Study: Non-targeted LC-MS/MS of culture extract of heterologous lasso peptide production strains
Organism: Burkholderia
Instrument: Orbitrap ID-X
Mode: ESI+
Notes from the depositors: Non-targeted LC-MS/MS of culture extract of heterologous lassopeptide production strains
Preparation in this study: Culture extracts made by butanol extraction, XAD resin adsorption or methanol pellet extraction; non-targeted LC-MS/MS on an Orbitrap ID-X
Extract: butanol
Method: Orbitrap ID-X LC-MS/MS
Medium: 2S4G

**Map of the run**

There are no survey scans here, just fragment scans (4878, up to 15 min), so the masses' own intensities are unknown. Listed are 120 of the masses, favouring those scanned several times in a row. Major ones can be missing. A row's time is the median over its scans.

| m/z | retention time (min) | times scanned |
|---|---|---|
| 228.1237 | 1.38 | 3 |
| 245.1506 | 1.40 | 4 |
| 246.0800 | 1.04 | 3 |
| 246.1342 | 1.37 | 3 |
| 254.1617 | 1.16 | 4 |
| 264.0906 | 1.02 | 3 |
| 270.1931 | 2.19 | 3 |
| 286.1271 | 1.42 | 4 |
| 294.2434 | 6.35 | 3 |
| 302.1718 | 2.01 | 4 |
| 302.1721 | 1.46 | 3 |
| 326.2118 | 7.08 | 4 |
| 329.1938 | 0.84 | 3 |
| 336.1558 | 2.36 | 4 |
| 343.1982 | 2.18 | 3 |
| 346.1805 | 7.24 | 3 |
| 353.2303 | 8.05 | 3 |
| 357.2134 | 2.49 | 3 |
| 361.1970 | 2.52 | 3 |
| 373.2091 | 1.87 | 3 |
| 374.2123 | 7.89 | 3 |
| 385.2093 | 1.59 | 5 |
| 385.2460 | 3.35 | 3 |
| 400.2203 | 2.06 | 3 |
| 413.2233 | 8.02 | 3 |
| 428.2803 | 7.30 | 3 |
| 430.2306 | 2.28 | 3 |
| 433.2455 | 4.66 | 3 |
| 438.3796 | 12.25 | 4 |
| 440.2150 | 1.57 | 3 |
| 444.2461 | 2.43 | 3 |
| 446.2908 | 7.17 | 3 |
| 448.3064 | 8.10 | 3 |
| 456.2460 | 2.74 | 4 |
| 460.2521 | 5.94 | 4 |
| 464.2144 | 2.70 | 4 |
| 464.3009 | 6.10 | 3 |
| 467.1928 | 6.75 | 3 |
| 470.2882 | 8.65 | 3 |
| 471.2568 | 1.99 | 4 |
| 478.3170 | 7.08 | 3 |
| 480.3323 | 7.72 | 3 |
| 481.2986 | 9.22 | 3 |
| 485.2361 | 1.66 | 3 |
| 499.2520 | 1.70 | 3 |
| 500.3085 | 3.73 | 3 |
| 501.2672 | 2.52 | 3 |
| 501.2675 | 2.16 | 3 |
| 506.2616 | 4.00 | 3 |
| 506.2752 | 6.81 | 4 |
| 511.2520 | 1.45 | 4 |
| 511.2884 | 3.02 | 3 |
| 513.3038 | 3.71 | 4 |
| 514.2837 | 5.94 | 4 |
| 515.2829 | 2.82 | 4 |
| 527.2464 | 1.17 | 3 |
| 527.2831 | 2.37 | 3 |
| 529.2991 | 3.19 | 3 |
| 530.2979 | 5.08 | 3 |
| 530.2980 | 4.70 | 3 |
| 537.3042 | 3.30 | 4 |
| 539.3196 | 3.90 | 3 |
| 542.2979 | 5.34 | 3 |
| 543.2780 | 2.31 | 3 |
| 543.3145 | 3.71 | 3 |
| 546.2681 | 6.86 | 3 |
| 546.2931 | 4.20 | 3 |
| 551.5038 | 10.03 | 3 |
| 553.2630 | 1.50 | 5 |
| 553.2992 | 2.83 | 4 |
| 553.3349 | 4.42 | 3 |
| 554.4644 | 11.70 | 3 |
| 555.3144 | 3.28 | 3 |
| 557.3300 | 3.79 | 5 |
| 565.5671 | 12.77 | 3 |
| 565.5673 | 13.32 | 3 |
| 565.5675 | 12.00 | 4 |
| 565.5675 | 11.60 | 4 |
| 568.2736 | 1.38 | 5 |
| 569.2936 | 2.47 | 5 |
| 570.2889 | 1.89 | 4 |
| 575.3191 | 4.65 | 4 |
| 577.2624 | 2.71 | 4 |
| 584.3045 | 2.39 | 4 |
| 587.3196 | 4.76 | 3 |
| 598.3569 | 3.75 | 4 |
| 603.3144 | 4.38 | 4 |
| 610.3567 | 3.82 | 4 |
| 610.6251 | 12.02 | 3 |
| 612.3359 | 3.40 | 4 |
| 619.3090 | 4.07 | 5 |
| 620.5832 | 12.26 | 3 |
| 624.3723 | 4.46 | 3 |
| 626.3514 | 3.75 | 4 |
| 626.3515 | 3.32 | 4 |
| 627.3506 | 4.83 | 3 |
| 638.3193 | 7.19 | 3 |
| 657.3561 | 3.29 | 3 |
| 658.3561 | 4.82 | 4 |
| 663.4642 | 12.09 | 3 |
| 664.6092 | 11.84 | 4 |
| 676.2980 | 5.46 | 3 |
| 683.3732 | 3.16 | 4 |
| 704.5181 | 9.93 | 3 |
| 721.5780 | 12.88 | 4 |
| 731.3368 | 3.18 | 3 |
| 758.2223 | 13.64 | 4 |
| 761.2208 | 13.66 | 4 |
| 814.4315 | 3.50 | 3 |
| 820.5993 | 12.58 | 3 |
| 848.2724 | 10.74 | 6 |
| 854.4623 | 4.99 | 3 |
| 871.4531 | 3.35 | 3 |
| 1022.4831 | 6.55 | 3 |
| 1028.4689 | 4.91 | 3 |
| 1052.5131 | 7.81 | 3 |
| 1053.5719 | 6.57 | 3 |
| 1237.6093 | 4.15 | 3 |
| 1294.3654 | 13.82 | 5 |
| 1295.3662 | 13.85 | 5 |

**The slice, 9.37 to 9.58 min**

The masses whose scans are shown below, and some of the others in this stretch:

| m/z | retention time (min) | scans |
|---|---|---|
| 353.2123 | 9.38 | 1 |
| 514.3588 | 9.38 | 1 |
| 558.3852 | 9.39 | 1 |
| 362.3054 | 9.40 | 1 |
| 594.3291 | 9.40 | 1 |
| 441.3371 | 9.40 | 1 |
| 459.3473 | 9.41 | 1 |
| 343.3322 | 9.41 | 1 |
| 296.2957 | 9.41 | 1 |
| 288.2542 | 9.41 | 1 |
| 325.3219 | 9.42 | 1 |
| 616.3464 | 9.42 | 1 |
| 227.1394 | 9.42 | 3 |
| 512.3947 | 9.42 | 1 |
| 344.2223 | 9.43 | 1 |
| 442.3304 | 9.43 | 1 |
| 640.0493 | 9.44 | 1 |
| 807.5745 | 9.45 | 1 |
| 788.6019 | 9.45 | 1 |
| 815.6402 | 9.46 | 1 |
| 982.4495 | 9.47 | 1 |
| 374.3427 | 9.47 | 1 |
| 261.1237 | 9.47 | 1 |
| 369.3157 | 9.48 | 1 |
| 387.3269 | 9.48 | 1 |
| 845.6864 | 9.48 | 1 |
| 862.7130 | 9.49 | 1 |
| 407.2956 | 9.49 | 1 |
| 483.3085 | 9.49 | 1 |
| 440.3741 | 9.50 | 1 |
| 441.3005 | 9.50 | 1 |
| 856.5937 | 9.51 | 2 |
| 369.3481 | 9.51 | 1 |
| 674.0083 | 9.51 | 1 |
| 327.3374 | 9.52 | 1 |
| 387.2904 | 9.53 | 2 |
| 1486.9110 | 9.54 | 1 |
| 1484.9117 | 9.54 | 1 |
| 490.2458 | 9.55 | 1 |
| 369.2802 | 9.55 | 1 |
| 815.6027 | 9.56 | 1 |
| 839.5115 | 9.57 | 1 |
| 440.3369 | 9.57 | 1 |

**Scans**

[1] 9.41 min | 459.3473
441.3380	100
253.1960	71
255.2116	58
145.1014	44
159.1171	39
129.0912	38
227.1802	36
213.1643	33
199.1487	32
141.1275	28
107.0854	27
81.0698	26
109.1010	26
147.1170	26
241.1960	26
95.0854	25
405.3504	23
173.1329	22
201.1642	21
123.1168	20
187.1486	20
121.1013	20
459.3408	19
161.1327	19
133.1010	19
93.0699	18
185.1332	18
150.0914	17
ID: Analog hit: Latimerol | CC(CCCC(CO)CO)C1CCC2C3C(O)CC4CC(O)CCC4(C)C3CC(O)C12C | [M+H-2H2O]+ | delta +42.0106 | +C2H2O. Ion formula C29H47O4+. The scaffold is a hypothesis.
Peaks: 95.0854: C7H11+; 107.0854: C8H11+; 109.1010: C8H13+; 121.1013: C9H13+; 123.1168: C9H15+; 133.1010: C10H13+; 145.1014: C11H13+; 147.1170: C11H15+; 159.1171: C12H15+; 161.1327: C12H17+; 173.1329: C13H17+; 185.1332: C14H17+; 187.1486: C14H19+; 199.1487: C15H19+; 201.1642: C15H21+; 213.1643: C16H21+; 227.1802: C17H23+; 241.1960: C18H25+; 253.1960: C19H25+; 255.2116: C19H27+; 441.3380: C29H45O3+

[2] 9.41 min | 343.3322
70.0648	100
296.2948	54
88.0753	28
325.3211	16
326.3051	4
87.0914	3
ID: C20H43N2O2+; most likely C20H42N2O2 as [M+H]+. No structure assigned. Confidence 0.89.
Peaks: 70.0648: C4H8N+; 88.0753: C4H10NO+; 296.2948: C19H38NO+; 325.3211: C20H41N2O+

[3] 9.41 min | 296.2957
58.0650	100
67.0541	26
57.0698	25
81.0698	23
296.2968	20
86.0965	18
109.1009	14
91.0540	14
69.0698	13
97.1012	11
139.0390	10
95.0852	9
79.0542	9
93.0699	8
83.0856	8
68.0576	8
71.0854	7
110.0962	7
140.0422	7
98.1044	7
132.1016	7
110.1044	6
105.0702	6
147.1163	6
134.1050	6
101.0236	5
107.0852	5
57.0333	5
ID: C19H38NO+; most likely C19H37NO as [M+H]+. No structure assigned. Confidence 0.71.
Peaks: 57.0333: C3H5O+; 57.0698: C4H9+; 58.0650: C3H8N+; 67.0541: C5H7+; 69.0698: C5H9+; 71.0854: C5H11+; 79.0542: C6H7+; 81.0698: C6H9+; 83.0856: C6H11+; 86.0965: C5H12N+; 91.0540: C7H7+; 93.0699: C7H9+; 95.0852: C7H11+; 97.1012: C7H13+; 105.0702: C8H9+; 107.0852: C8H11+; 109.1009: C8H13+; 110.0962: C7H12N+; 147.1163: C11H15+; 296.2968: C19H38NO+ precursor

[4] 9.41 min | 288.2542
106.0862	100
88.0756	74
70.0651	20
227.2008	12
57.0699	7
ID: C16H33NO3, seen as [M+H]+. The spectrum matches Lauryl diethanolamide, CCCCCCCCCCCC(=O)N(CCO)CCO (MSI level 2). Chain isomers are possible.
Peaks: 57.0699: C4H9+; 70.0651: C4H8N+; 88.0756: C4H10NO+; 106.0862: C4H12NO2+; 227.2008: C14H27O2+

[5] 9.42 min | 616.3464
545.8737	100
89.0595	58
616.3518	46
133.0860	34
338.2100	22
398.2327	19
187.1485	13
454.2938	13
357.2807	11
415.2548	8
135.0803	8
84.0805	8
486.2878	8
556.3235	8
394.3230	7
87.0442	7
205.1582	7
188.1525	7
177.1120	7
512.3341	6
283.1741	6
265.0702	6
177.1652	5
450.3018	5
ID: Ion formula probably C32H51NNaO9+. This ion alone may not settle the call. Confidence 0.90.
Peaks: 84.0805: C5H10N+; 87.0442: C4H7O2+; 135.0803: C9H11O+; 187.1485: C14H19+; 205.1582: C14H21O+; 265.0702: C13H13O6+; 283.1741: C12H27O7+; 338.2100: C20H29NNaO2+; 398.2327: C24H32NO4+; 450.3018: C29H40NO3+; 454.2938: C26H41NNaO4+; 512.3341: C29H47NNaO5+; 556.3235: C30H47NNaO7+; 616.3518: C32H51NNaO9+ precursor

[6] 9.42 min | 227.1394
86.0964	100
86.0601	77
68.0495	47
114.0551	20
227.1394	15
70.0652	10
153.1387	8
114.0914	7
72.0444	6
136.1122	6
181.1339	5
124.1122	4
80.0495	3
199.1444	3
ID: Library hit: cyclo(L-Leu-L-4-Hyp); C11H18N2O3; [M+H]+; OC1CC2C(=O)NC(CC(C)C)C(=O)N2C1. A positional isomer or stereoisomer could give the same spectrum.
Peaks: 68.0495: C4H6N+; 70.0652: C4H8N+; 72.0444: C3H6NO+; 80.0495: C5H6N+; 86.0601: C4H8NO+; 86.0964: C5H12N+; 114.0551: C5H8NO2+; 114.0914: C6H12NO+; 124.1122: C8H14N+; 136.1122: C9H14N+; 153.1387: C9H17N2+; 181.1339: C10H17N2O+; 199.1444: C10H19N2O2+; 227.1394: C11H19N2O3+ precursor

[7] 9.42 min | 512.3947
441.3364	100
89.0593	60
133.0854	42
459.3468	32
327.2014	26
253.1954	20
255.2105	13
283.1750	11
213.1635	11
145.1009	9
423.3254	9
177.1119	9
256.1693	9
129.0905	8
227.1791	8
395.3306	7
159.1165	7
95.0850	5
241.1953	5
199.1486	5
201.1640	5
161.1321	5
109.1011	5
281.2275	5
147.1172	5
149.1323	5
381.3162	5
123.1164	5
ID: C29H54NO6+; most likely C29H50O6 as [M+NH4]+. No structure assigned. Confidence 0.92.
Peaks: 95.0850: C7H11+; 109.1011: C8H13+; 123.1164: C9H15+; 129.0905: C7H13O2+; 145.1009: C11H13+; 147.1172: C11H15+; 149.1323: C11H17+; 159.1165: C12H15+; 161.1321: C12H17+; 199.1486: C15H19+; 201.1640: C15H21+; 213.1635: C16H21+; 227.1791: C17H23+; 241.1953: C18H25+; 253.1954: C19H25+; 255.2105: C19H27+; 256.1693: C17H22NO+; 281.2275: C21H29+; 381.3162: C27H41O+; 395.3306: C28H43O+; 423.3254: C29H43O2+; 441.3364: C29H45O3+; 459.3468: C29H47O4+

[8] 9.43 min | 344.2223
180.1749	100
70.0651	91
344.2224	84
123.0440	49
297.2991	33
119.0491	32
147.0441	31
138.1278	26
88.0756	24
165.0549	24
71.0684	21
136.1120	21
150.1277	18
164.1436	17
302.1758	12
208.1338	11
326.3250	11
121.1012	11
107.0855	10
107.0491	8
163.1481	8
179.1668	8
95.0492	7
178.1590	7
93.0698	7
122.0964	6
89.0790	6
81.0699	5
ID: C21H30NO3+; most likely C21H29NO3 as [M+H]+. No structure assigned. Confidence 0.80. Likely class: Carboxylic acids and derivatives.
Peaks: 70.0651: C4H8N+; 81.0699: C6H9+; 88.0756: C4H10NO+; 93.0698: C7H9+; 95.0492: C6H7O+; 107.0491: C7H7O+; 107.0855: C8H11+; 119.0491: C8H7O+; 121.1012: C9H13+; 122.0964: C8H12N+; 123.0440: C7H7O2+; 136.1120: C9H14N+; 138.1278: C9H16N+; 147.0441: C9H7O2+; 150.1277: C10H16N+; 163.1481: C12H19+; 164.1436: C11H18N+; 165.0549: C9H9O3+; 178.1590: C12H20N+; 180.1749: C12H22N+; 208.1338: C12H18NO2+; 302.1758: C18H24NO3+; 344.2224: C21H30NO3+ precursor

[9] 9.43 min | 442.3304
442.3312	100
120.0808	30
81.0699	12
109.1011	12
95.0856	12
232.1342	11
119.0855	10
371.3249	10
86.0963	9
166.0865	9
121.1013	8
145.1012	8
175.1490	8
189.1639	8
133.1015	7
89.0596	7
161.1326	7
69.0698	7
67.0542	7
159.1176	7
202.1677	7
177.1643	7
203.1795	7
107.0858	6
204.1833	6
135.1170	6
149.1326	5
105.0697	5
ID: Ion formula probably C26H45NNaO3+. This ion alone may not settle the call. Confidence 0.73.
Peaks: 67.0542: C5H7+; 69.0698: C5H9+; 81.0699: C6H9+; 86.0963: C5H12N+; 95.0856: C7H11+; 105.0697: C8H9+; 107.0858: C8H11+; 109.1011: C8H13+; 119.0855: C9H11+; 120.0808: C8H10N+; 121.1013: C9H13+; 133.1015: C10H13+; 135.1170: C10H15+; 145.1012: C11H13+; 149.1326: C11H17+; 159.1176: C12H15+; 161.1326: C12H17+; 166.0865: C9H12NO2+; 175.1490: C13H19+; 177.1643: C13H21+; 189.1639: C14H21+; 203.1795: C15H23+; 232.1342: C14H18NO2+; 442.3312: C26H45NNaO3+ precursor

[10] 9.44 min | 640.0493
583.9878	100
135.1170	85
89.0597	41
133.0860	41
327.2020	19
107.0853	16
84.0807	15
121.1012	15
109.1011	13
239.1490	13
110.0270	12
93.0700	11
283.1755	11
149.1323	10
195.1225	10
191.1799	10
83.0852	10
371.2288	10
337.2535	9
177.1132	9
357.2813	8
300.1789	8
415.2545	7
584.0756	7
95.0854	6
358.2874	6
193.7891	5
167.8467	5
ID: Precursor loses C4H8 to 583.9878. Fragments with one fitting formula: 149.1323 C11H17+, 135.1170 C10H15+, 133.0860 C6H13O3+, 121.1012 C9H13+, 109.1011 C8H13+, 107.0853 C8H11+, 95.0854 C7H11+, 93.0700 C7H9+, 89.0597 C4H9O2+, 84.0807 C5H10N+, 83.0852 C6H11+.

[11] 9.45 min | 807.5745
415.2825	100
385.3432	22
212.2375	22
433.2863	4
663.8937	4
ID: Ion formula probably C48H80NaO8+. Confidence 0.72.
Peaks: 385.3432: C25H46NaO+; 415.2825: C24H40NaO4+

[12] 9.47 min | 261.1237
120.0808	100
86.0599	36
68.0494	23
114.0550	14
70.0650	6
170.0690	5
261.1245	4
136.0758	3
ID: C14H17N2O3+; most likely C14H16N2O3 as [M+H]+. No structure assigned. Confidence 0.92. Likely class: Carboxylic acids and derivatives.
Peaks: 68.0494: C4H6N+; 70.0650: C4H8N+; 86.0599: C4H8NO+; 114.0550: C5H8NO2+; 120.0808: C8H10N+; 261.1245: C14H17N2O3+ precursor

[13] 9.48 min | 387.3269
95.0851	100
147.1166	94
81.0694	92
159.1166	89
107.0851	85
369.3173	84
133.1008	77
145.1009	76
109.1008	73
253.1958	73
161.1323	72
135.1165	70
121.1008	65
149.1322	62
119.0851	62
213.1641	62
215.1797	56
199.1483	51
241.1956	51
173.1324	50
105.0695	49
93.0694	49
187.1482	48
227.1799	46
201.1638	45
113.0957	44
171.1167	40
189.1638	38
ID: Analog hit: 22R-hydroxycholesterol (LMST01010086) | CC(C)CCC(O)C(C)C1CCC2C3CC=C4CC(O)CCC4(C)C3CCC12C | [M+H-H2O]+ | delta +1.9793 | +O -CH2. Ion formula C26H43O2+. Treat the relationship as a lead only.
Peaks: 81.0694: C6H9+; 93.0694: C7H9+; 95.0851: C7H11+; 105.0695: C8H9+; 107.0851: C8H11+; 109.1008: C8H13+; 113.0957: C7H13O+; 119.0851: C9H11+; 121.1008: C9H13+; 133.1008: C10H13+; 135.1165: C10H15+; 145.1009: C11H13+; 147.1166: C11H15+; 149.1322: C11H17+; 159.1166: C12H15+; 161.1323: C12H17+; 171.1167: C13H15+; 173.1324: C13H17+; 187.1482: C14H19+; 189.1638: C14H21+; 199.1483: C15H19+; 201.1638: C15H21+; 213.1641: C16H21+; 215.1797: C16H23+; 227.1799: C17H23+; 241.1956: C18H25+

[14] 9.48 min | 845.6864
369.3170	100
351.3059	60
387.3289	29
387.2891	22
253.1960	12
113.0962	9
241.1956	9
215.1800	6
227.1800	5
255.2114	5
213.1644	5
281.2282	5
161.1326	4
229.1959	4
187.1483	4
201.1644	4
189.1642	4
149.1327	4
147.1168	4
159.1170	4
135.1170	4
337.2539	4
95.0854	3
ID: C52H93O8+; most likely C26H46O4 as [2M+H]+. No structure assigned. This ion alone may not settle the call. Confidence 0.76.
Peaks: 113.0962: C7H13O+; 161.1326: C12H17+; 187.1483: C14H19+; 189.1642: C14H21+; 201.1644: C15H21+; 213.1644: C16H21+; 215.1800: C16H23+; 227.1800: C17H23+; 229.1959: C17H25+; 241.1956: C18H25+; 253.1960: C19H25+; 255.2114: C19H27+; 351.3059: C26H39+; 369.3170: C26H41O+; 387.2891: C25H39O3+

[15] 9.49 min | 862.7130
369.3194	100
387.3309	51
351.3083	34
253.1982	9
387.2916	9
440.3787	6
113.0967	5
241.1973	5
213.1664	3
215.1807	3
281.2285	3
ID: Appears at about the same time as scan 14, and the two masses fit one molecule, C26H46O4, as [2M+H]+ there and [2M+NH4]+ here. The ion is then C52H96NO8+.

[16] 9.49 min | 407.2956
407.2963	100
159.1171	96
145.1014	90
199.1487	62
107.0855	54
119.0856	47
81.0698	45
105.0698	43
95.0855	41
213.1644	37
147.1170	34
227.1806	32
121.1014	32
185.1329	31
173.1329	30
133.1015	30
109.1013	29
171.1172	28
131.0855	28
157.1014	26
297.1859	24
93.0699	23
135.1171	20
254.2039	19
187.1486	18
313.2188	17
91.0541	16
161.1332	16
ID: Formula only (level 4): ion C28H39O2+; adduct uncertain.
Peaks: 81.0698: C6H9+; 91.0541: C7H7+; 93.0699: C7H9+; 95.0855: C7H11+; 105.0698: C8H9+; 107.0855: C8H11+; 109.1013: C8H13+; 119.0856: C9H11+; 121.1014: C9H13+; 131.0855: C10H11+; 133.1015: C10H13+; 135.1171: C10H15+; 145.1014: C11H13+; 147.1170: C11H15+; 157.1014: C12H13+; 159.1171: C12H15+; 161.1332: C12H17+; 171.1172: C13H15+; 173.1329: C13H17+; 185.1329: C14H17+; 187.1486: C14H19+; 199.1487: C15H19+; 213.1644: C16H21+; 254.2039: C19H26+•; 297.1859: C20H25O2+; 407.2963: C28H39O2+ precursor

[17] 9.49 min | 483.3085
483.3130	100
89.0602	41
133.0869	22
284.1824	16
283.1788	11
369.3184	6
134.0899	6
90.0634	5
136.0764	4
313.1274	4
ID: Fragments with one fitting formula: 136.0764 C8H10NO+, 89.0602 C4H9O2+.

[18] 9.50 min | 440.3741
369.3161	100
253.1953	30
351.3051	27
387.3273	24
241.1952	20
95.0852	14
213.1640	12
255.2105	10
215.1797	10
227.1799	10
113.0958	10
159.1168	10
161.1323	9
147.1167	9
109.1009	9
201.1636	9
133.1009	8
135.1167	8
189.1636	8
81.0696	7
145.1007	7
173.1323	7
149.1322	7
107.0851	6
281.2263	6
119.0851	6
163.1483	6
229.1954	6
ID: Appears at about the same time as scan 14, and together they fit one molecule, C26H46O4, as [2M+H]+ there and [M+NH4]+ here. That would make the ion C26H50NO4+.
Peaks: 81.0696: C6H9+; 95.0852: C7H11+; 107.0851: C8H11+; 109.1009: C8H13+; 119.0851: C9H11+; 133.1009: C10H13+; 135.1167: C10H15+; 145.1007: C11H13+; 147.1167: C11H15+; 159.1168: C12H15+; 161.1323: C12H17+; 173.1323: C13H17+; 201.1636: C15H21+; 213.1640: C16H21+; 215.1797: C16H23+; 227.1799: C17H23+; 241.1952: C18H25+; 351.3051: C26H39+; 369.3161: C26H41O+; 387.3273: C26H43O2+

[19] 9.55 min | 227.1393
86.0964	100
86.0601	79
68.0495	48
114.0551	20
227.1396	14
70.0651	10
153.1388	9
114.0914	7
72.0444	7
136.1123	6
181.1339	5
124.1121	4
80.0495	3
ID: Level 2: cyclo(L-Leu-L-4-Hyp) | C11H18N2O3 | [M+H]+ | CC(C)CC1NC(=O)C2CC(O)CN2C1=O Stereochemistry is not determined.
Peaks: 68.0495: C4H6N+; 70.0651: C4H8N+; 72.0444: C3H6NO+; 80.0495: C5H6N+; 86.0601: C4H8NO+; 86.0964: C5H12N+; 114.0551: C5H8NO2+; 114.0914: C6H12NO+; 124.1121: C8H14N+; 136.1123: C9H14N+; 153.1388: C9H17N2+; 181.1339: C10H17N2O+; 227.1396: C11H19N2O3+ precursor

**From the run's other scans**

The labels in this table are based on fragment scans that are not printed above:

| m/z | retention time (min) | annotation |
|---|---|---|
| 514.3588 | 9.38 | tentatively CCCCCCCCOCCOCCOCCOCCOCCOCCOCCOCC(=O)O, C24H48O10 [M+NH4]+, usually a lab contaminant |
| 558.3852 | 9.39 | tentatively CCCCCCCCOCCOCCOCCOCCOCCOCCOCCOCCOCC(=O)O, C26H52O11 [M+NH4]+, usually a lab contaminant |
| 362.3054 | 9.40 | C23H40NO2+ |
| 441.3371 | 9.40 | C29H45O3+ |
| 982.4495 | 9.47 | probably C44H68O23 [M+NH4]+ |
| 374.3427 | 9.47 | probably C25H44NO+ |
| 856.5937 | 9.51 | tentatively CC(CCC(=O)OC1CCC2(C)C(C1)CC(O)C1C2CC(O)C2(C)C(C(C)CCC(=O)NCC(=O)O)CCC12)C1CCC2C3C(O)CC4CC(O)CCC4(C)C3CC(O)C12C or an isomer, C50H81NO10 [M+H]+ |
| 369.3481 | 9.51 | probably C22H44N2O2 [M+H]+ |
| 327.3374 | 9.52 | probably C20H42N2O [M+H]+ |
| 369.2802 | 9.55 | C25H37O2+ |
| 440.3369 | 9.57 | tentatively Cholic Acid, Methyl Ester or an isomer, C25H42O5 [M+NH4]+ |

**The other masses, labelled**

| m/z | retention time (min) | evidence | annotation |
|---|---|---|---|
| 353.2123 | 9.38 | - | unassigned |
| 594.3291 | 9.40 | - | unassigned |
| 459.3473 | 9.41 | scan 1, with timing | probably [M+H-2H2O]+ of the molecule that gives 512.3947 (C29H50O6) |
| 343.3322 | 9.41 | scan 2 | probably C20H42N2O2 [M+H]+ |
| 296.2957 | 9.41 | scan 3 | probably C19H37NO [M+H]+ |
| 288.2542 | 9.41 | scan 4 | putatively Lauryl diethanolamide or an isomer, C16H33NO3 [M+H]+, usually a lab contaminant |
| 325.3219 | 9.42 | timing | probably [M+H-H2O]+ of the molecule that gives 343.3322 (C20H42N2O2) |
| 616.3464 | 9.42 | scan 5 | tentatively C32H51NNaO9+ |
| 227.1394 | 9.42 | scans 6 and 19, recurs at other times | putatively cyclo(L-Leu-L-4-Hyp) or an isomer, C11H18N2O3 [M+H]+ (perhaps background, or a peak's tail) |
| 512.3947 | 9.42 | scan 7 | probably C29H50O6 [M+NH4]+ |
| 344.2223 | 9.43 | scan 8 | probably C21H29NO3 [M+H]+ |
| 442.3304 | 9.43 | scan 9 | tentatively C26H45NNaO3+ |
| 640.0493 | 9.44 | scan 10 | unassigned |
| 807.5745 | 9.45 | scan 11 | tentatively C48H80NaO8+ |
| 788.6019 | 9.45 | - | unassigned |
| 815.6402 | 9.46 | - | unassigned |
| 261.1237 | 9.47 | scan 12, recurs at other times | probably C14H16N2O3 [M+H]+ (perhaps background, or a peak's tail) |
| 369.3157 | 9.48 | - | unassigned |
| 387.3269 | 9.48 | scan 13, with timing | probably [M+H-2H2O]+ of the molecule that gives 440.3741 (C26H46O4) |
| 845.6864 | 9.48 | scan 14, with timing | probably [2M+H]+ of the molecule that gives 440.3741 (C26H46O4) |
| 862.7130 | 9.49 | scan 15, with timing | probably [2M+NH4]+ of the molecule that gives 440.3741 (C26H46O4) |
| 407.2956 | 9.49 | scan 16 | C28H39O2+ |
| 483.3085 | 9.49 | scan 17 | unassigned |
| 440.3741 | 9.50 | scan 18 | probably C26H46O4 [M+NH4]+ |
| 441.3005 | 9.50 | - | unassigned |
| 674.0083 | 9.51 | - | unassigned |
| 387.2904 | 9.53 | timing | probably [M+H-2H2O]+ of the molecule that gives 440.3369 (tentatively Cholic Acid, Methyl Ester or an isomer) |
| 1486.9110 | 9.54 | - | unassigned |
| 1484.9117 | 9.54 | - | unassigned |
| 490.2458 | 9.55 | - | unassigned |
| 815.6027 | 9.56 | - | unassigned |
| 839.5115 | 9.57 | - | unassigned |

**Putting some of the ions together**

- At 9.41 min, 2 masses probably come from one molecule, C20H42N2O2: 343.3322 [M+H]+ and 325.3219 [M+H-H2O]+.
- At 9.42 min, 2 masses probably come from one molecule, C29H50O6: 512.3947 [M+NH4]+ and 459.3473 [M+H-2H2O]+.
- At 9.50 min, 4 masses probably come from one molecule, C26H46O4: 440.3741 [M+NH4]+, 387.3269 [M+H-2H2O]+, 845.6864 [2M+H]+ and 862.7130 [2M+NH4]+.
- At 9.57 min, 2 masses probably come from one molecule, tentatively Cholic Acid, Methyl Ester or an isomer (C25H42O5): 440.3369 [M+NH4]+ and 387.2904 [M+H-2H2O]+.